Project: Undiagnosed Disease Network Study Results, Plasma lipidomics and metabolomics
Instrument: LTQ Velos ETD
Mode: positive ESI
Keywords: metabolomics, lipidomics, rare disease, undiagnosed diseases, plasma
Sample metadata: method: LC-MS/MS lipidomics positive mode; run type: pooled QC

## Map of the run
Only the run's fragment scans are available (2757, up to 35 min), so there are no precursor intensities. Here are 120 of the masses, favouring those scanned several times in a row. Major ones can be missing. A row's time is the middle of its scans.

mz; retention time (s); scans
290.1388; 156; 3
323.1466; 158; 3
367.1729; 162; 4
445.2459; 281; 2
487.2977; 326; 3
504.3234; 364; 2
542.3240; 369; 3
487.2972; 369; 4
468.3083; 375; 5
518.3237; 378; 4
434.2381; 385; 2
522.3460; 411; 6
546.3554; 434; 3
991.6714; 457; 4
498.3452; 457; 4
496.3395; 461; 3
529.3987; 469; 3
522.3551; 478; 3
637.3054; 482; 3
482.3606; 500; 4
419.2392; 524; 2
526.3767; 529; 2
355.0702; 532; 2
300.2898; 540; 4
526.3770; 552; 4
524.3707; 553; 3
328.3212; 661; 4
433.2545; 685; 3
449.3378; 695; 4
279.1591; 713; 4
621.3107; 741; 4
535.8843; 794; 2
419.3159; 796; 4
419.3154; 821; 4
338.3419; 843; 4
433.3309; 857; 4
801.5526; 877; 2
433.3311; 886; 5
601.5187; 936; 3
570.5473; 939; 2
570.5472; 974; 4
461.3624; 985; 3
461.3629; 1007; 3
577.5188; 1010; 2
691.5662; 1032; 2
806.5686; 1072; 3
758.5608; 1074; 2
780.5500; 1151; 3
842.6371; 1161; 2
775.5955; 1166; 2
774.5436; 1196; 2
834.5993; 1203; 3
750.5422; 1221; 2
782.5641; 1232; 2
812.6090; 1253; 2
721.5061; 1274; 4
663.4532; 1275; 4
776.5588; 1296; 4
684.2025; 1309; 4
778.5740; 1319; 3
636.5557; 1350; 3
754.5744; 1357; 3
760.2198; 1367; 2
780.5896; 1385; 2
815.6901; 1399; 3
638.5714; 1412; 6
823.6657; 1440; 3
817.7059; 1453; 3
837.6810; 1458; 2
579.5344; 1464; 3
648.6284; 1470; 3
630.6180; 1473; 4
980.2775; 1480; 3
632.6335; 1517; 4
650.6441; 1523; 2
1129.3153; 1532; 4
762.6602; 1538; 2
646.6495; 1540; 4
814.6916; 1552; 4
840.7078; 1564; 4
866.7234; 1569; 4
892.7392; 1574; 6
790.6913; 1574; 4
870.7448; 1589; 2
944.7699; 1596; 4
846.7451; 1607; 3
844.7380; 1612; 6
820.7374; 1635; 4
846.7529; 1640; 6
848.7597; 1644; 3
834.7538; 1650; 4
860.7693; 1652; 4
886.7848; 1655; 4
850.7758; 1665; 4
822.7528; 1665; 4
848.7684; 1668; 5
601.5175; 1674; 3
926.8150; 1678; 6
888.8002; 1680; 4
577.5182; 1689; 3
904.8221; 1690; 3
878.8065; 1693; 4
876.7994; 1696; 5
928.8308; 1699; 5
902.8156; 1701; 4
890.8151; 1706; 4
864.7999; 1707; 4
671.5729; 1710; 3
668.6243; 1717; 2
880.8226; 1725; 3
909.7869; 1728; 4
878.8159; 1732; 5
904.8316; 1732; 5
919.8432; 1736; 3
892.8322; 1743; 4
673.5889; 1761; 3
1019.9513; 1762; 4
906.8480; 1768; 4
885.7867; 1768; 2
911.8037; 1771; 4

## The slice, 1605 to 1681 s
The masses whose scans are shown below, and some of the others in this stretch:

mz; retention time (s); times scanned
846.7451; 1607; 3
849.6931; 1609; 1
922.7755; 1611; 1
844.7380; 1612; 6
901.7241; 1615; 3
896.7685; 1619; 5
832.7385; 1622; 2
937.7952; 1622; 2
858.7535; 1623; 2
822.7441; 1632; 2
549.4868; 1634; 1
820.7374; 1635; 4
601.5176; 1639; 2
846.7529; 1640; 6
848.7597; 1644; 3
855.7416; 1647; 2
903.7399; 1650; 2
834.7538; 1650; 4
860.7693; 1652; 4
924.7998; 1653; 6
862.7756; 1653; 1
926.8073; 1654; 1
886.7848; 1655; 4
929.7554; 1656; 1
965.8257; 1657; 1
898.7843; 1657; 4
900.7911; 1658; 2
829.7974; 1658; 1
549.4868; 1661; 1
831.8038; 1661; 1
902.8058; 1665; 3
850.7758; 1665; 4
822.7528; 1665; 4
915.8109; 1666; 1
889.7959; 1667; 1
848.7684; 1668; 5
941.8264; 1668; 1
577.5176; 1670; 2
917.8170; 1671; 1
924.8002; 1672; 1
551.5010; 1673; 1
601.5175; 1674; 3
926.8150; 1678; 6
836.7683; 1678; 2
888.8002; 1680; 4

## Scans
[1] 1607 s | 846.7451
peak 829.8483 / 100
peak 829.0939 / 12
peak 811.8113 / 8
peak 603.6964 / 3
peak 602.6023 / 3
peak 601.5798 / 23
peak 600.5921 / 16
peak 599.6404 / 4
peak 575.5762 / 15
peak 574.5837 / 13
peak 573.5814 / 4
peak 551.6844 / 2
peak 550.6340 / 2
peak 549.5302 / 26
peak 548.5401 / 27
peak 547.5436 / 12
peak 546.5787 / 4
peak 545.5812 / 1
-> Composition C53H98NO6+; not identified further. What was isolated is the M+2 isotope of that ion.

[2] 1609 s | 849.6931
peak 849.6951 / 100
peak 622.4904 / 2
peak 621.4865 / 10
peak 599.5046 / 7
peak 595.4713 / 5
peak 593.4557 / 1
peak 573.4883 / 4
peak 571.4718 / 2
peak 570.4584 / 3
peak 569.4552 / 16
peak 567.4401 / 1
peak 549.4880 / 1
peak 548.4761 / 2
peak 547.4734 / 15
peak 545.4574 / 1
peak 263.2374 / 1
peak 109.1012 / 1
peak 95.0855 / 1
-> Ion formula probably C53H94NaO6+.
Assigned peaks: 95.0855: C7H11+; 109.1012: C8H13+; 263.2374: C18H31O+; 545.4574: C35H61O4+; 547.4734: C35H63O4+; 549.4880: C35H65O4+; 573.4883: C37H65O4+; 593.4557: C37H62NaO4+; 599.5046: C39H67O4+; 621.4865: C39H66NaO4+; 849.6951: C53H94NaO6+ precursor

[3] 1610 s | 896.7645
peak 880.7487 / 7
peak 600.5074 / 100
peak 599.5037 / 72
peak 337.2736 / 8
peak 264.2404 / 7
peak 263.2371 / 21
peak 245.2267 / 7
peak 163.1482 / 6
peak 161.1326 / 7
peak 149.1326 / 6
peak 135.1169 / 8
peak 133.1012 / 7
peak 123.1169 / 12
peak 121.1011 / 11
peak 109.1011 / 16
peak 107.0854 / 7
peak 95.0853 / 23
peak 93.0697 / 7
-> Ion formula probably C57H102NO6+.
Assigned peaks: 93.0697: C7H9+; 95.0853: C7H11+; 107.0854: C8H11+; 109.1011: C8H13+; 121.1011: C9H13+; 123.1169: C9H15+; 133.1012: C10H13+; 135.1169: C10H15+; 149.1326: C11H17+; 161.1326: C12H17+; 163.1482: C12H19+; 245.2267: C18H29+; 263.2371: C18H31O+; 337.2736: C21H37O3+; 599.5037: C39H67O4+

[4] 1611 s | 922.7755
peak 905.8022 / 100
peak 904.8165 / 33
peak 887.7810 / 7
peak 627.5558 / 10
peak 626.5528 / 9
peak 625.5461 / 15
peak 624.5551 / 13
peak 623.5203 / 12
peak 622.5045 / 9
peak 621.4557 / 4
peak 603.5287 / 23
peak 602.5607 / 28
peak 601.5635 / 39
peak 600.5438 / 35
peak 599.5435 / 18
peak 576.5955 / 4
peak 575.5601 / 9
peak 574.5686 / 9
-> Composition C59H102NO6+; not identified further. What was isolated is the M+2 isotope of that ion.

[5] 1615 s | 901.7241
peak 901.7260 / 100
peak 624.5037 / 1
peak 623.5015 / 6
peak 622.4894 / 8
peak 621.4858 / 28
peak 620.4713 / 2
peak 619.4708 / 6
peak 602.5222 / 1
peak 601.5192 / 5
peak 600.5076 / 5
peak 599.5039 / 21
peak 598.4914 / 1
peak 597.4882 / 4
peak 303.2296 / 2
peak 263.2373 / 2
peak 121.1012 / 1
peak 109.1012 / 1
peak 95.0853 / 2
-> Ion formula probably C57H98NaO6+.
Assigned peaks: 95.0853: C7H11+; 109.1012: C8H13+; 263.2373: C18H31O+; 303.2296: C18H32NaO2+; 597.4882: C39H65O4+; 599.5039: C39H67O4+; 601.5192: C39H69O4+; 901.7260: C57H98NaO6+ precursor

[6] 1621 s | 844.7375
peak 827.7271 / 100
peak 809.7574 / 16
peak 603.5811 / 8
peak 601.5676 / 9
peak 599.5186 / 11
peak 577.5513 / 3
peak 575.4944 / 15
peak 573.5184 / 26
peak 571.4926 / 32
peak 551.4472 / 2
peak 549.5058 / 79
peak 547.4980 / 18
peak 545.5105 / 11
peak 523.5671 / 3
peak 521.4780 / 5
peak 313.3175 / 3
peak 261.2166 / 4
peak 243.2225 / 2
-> Ion formula probably C53H98NO6+.

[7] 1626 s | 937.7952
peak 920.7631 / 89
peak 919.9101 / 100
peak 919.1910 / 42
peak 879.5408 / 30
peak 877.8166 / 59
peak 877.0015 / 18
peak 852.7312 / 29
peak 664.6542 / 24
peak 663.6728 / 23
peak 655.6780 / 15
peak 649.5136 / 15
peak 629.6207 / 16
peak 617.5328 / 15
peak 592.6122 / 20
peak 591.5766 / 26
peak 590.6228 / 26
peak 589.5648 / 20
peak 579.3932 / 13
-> Ion formula probably C59H105N2O6+. This ion alone may not settle the call.

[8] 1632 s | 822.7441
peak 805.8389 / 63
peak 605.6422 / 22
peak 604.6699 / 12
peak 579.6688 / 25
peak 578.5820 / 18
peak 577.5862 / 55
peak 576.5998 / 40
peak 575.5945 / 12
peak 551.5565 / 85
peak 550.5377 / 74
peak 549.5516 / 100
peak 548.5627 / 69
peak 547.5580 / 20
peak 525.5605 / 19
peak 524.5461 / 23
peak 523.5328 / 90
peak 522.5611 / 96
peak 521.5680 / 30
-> Composition C51H98NO6+; not identified further. What was isolated is the M+2 isotope of that ion.

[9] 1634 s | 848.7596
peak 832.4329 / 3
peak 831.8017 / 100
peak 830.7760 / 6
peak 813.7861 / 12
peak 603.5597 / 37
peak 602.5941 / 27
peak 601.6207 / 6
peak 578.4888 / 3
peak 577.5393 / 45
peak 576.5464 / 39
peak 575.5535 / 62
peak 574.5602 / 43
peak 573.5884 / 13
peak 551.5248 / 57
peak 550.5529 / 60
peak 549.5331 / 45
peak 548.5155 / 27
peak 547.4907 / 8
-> Ion formula probably C53H100NO6+. What was isolated is the M+2 isotope of that ion.

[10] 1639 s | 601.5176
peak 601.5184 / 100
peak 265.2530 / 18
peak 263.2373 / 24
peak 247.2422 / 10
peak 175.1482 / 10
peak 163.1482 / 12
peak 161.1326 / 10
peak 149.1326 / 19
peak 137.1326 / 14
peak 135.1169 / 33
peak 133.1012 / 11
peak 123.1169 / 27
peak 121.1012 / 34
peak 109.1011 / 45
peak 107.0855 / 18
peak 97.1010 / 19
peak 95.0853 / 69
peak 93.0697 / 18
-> C39H69O4+; most likely C39H70O5 as [M+H-H2O]+. No structure assigned.
Assigned peaks: 93.0697: C7H9+; 95.0853: C7H11+; 97.1010: C7H13+; 107.0855: C8H11+; 109.1011: C8H13+; 121.1012: C9H13+; 123.1169: C9H15+; 133.1012: C10H13+; 135.1169: C10H15+; 137.1326: C10H17+; 149.1326: C11H17+; 161.1326: C12H17+; 163.1482: C12H19+; 175.1482: C13H19+; 247.2422: C18H31+; 263.2373: C18H31O+; 265.2530: C18H33O+; 601.5184: C39H69O4+ precursor

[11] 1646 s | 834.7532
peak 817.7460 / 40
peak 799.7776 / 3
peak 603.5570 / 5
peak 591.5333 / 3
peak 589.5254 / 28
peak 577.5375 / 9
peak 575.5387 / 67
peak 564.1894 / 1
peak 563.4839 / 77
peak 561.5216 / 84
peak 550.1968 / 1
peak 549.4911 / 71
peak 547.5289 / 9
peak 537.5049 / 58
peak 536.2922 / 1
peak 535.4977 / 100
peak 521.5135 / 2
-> Ion formula probably C52H100NO6+.

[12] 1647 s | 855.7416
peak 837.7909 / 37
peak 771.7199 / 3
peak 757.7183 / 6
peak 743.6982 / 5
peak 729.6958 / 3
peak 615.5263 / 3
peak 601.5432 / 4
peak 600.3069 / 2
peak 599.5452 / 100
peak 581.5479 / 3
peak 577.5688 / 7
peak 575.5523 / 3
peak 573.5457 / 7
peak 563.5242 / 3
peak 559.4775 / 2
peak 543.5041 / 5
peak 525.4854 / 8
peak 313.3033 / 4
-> Ion formula probably C55H99O6+. A better scan would help confirm this.

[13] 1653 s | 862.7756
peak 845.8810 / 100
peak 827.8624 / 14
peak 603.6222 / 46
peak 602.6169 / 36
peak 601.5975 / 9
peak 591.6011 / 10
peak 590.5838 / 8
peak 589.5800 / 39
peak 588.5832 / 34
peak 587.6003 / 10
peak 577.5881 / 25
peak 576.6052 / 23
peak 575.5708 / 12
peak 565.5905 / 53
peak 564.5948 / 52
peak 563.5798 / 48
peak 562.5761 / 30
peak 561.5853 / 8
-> Ion formula probably C54H102NO6+. What was isolated is the M+2 isotope of that ion.

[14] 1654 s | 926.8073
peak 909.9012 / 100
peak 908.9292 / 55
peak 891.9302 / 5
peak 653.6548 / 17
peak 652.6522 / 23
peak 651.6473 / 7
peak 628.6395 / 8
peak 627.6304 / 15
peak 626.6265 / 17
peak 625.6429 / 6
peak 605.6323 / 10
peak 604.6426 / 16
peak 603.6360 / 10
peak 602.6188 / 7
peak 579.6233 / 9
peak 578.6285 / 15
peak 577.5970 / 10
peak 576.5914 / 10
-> Composition C59H106NO6+; not identified further. What was isolated is the M+2 isotope of that ion.

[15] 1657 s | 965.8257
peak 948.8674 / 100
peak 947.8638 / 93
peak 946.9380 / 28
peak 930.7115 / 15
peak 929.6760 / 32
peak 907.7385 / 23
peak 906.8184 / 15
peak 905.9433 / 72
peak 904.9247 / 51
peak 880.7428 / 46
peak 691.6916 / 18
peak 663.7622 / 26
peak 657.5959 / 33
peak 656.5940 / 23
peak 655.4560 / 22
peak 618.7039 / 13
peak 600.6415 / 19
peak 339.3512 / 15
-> Composition C61H109N2O6+; not identified further. This ion alone may not settle the call.

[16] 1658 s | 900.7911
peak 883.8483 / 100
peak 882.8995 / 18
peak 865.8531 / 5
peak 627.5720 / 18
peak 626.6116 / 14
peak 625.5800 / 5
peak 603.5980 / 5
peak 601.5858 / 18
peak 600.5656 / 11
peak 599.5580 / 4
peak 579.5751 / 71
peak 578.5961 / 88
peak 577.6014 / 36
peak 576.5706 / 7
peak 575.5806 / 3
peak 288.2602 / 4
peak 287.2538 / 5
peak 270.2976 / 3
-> Ion formula probably C57H104NO6+. What was isolated is the M+2 isotope of that ion.

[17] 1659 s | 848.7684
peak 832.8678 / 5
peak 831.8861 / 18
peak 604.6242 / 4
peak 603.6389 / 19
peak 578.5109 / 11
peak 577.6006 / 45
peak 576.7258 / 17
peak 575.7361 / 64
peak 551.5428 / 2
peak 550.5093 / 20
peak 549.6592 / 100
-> Ion formula probably C53H102NO6+. A better scan would help confirm this.

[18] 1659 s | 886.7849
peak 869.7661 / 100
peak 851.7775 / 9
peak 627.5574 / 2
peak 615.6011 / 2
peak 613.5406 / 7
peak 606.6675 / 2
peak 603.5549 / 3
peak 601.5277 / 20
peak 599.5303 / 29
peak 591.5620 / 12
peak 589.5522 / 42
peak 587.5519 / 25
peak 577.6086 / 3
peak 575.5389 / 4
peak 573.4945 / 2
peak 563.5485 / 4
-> Ion formula probably C56H104NO6+.

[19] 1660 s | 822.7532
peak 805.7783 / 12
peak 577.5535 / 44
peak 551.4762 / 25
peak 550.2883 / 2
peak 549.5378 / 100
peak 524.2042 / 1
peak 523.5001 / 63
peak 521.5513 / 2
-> Ion formula probably C51H100NO6+.

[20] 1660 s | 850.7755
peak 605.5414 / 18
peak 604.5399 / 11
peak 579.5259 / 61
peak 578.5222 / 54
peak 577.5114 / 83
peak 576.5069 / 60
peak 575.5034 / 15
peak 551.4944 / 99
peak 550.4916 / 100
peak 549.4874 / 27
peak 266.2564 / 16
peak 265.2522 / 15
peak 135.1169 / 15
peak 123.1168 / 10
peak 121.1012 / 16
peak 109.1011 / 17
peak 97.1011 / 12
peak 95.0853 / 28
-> Composition C53H102NO6+; not identified further. What was isolated is the M+2 isotope of that ion.

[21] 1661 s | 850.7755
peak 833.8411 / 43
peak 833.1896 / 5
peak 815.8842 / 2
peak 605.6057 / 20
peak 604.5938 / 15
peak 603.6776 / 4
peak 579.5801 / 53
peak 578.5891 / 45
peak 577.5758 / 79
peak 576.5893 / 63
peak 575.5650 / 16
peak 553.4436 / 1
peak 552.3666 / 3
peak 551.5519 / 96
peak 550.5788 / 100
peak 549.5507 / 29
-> Composition C53H102NO6+; not identified further. What was isolated is the M+2 isotope of that ion.

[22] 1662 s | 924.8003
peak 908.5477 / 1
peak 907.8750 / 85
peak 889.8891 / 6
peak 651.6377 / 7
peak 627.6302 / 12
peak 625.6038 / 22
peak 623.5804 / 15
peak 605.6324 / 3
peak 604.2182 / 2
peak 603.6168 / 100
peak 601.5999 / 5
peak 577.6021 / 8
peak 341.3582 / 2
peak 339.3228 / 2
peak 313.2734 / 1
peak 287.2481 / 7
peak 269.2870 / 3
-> Ion formula probably C59H106NO6+.

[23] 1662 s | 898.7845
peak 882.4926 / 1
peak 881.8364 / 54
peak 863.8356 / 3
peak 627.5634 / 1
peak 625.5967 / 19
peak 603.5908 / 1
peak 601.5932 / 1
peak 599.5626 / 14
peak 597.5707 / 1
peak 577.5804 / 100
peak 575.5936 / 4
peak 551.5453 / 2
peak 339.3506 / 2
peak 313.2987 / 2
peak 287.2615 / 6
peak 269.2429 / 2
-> Ion formula probably C57H104NO6+.
Assigned peaks: 599.5626: C37H75O5+

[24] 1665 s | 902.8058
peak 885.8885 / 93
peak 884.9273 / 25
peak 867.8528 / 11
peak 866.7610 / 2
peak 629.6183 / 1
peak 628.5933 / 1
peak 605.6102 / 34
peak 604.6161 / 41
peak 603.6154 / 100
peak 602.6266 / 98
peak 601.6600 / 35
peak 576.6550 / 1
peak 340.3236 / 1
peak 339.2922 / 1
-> Ion formula probably C57H106NO6+. What was isolated is the M+2 isotope of that ion.

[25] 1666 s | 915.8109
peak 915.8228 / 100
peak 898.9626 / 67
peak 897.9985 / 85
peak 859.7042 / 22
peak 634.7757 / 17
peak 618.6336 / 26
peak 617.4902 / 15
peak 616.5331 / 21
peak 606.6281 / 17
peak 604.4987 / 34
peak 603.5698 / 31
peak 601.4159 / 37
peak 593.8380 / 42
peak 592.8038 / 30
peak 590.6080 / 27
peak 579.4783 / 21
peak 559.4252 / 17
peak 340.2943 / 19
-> Ion formula probably C57H107N2O6+. This ion alone may not settle the call.

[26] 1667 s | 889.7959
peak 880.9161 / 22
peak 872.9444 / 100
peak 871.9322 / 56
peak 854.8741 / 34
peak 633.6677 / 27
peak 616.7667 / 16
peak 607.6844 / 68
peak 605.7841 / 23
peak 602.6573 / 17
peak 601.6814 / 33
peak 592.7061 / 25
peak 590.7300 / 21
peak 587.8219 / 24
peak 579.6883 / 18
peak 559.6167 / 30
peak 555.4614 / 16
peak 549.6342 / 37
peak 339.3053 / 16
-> Ion formula probably C55H105N2O6+. This ion alone may not settle the call.

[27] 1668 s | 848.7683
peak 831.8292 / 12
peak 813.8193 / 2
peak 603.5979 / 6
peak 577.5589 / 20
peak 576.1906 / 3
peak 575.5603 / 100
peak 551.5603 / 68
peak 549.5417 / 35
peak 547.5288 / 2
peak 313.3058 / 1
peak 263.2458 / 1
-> Composition C53H102NO6+; not identified further. A better scan would help confirm this.

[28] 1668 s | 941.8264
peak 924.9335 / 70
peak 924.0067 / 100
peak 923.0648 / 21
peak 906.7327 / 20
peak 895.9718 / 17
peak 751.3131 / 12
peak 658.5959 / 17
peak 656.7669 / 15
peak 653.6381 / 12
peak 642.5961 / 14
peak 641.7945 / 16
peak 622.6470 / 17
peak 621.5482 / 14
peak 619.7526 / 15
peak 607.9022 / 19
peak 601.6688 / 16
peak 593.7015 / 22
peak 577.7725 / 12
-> Composition C59H109N2O6+; not identified further. This ion alone may not settle the call.

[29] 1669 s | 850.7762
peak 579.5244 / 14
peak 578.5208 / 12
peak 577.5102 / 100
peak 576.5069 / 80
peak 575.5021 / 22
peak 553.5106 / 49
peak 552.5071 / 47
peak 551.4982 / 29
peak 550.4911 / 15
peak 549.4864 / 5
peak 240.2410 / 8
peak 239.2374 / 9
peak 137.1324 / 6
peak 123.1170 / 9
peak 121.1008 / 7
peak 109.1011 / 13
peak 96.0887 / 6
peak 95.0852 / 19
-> Composition C53H102NO6+; not identified further. What was isolated is the M+2 isotope of that ion.

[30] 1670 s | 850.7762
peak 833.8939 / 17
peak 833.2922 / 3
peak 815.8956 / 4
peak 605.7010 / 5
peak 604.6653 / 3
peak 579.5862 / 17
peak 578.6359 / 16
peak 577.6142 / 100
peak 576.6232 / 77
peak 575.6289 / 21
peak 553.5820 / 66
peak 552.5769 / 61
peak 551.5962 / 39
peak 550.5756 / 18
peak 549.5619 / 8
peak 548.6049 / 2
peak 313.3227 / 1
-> Ion formula probably C53H102NO6+. What was isolated is the M+2 isotope of that ion.

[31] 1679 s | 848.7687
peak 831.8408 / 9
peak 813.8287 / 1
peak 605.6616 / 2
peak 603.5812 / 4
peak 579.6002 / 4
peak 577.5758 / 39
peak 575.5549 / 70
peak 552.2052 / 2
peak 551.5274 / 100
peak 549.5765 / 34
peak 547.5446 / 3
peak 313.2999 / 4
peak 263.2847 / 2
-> Ion formula probably C53H102NO6+.

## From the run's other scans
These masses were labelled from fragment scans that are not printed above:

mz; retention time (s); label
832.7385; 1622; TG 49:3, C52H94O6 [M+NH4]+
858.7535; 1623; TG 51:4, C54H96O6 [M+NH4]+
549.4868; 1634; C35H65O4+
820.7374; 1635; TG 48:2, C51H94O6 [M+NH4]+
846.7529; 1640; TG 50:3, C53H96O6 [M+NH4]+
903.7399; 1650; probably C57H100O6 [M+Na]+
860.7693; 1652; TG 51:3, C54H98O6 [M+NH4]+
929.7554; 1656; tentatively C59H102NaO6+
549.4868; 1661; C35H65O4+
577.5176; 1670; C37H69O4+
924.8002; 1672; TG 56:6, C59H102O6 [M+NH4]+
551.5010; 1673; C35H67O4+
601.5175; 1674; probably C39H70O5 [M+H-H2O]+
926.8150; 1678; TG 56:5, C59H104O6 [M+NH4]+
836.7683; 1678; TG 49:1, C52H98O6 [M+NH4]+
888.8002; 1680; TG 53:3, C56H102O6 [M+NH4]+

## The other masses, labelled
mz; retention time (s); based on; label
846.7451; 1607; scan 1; perhaps an isotope peak of C53H98NO6+
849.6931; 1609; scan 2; tentatively C53H94NaO6+
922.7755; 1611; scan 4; perhaps an isotope peak of C59H102NO6+
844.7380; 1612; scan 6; tentatively C53H98NO6+
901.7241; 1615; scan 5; tentatively C57H98NaO6+
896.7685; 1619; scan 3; tentatively C57H102NO6+
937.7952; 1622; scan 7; tentatively C59H105N2O6+
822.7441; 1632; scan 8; perhaps an isotope peak of C51H98NO6+
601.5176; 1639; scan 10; probably C39H70O5 [M+H-H2O]+
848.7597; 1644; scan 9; perhaps an isotope peak of C53H100NO6+
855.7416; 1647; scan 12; tentatively C55H99O6+
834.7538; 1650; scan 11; tentatively C52H100NO6+
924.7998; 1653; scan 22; tentatively C59H106NO6+
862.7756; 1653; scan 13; perhaps an isotope peak of C54H102NO6+
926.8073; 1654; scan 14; perhaps an isotope peak of C59H106NO6+
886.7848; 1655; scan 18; tentatively C56H104NO6+
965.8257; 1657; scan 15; probably C61H109N2O6+
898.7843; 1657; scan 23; tentatively C57H104NO6+
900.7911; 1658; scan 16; perhaps an isotope peak of C57H104NO6+
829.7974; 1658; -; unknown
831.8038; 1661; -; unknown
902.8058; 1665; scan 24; perhaps an isotope peak of C57H106NO6+
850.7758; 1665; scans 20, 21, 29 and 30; perhaps an isotope peak of C53H102NO6+
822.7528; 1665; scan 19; tentatively C51H100NO6+
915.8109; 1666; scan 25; tentatively C57H107N2O6+
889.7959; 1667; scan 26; tentatively C55H105N2O6+
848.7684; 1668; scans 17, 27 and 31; tentatively C53H102NO6+
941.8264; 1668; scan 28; probably C59H109N2O6+
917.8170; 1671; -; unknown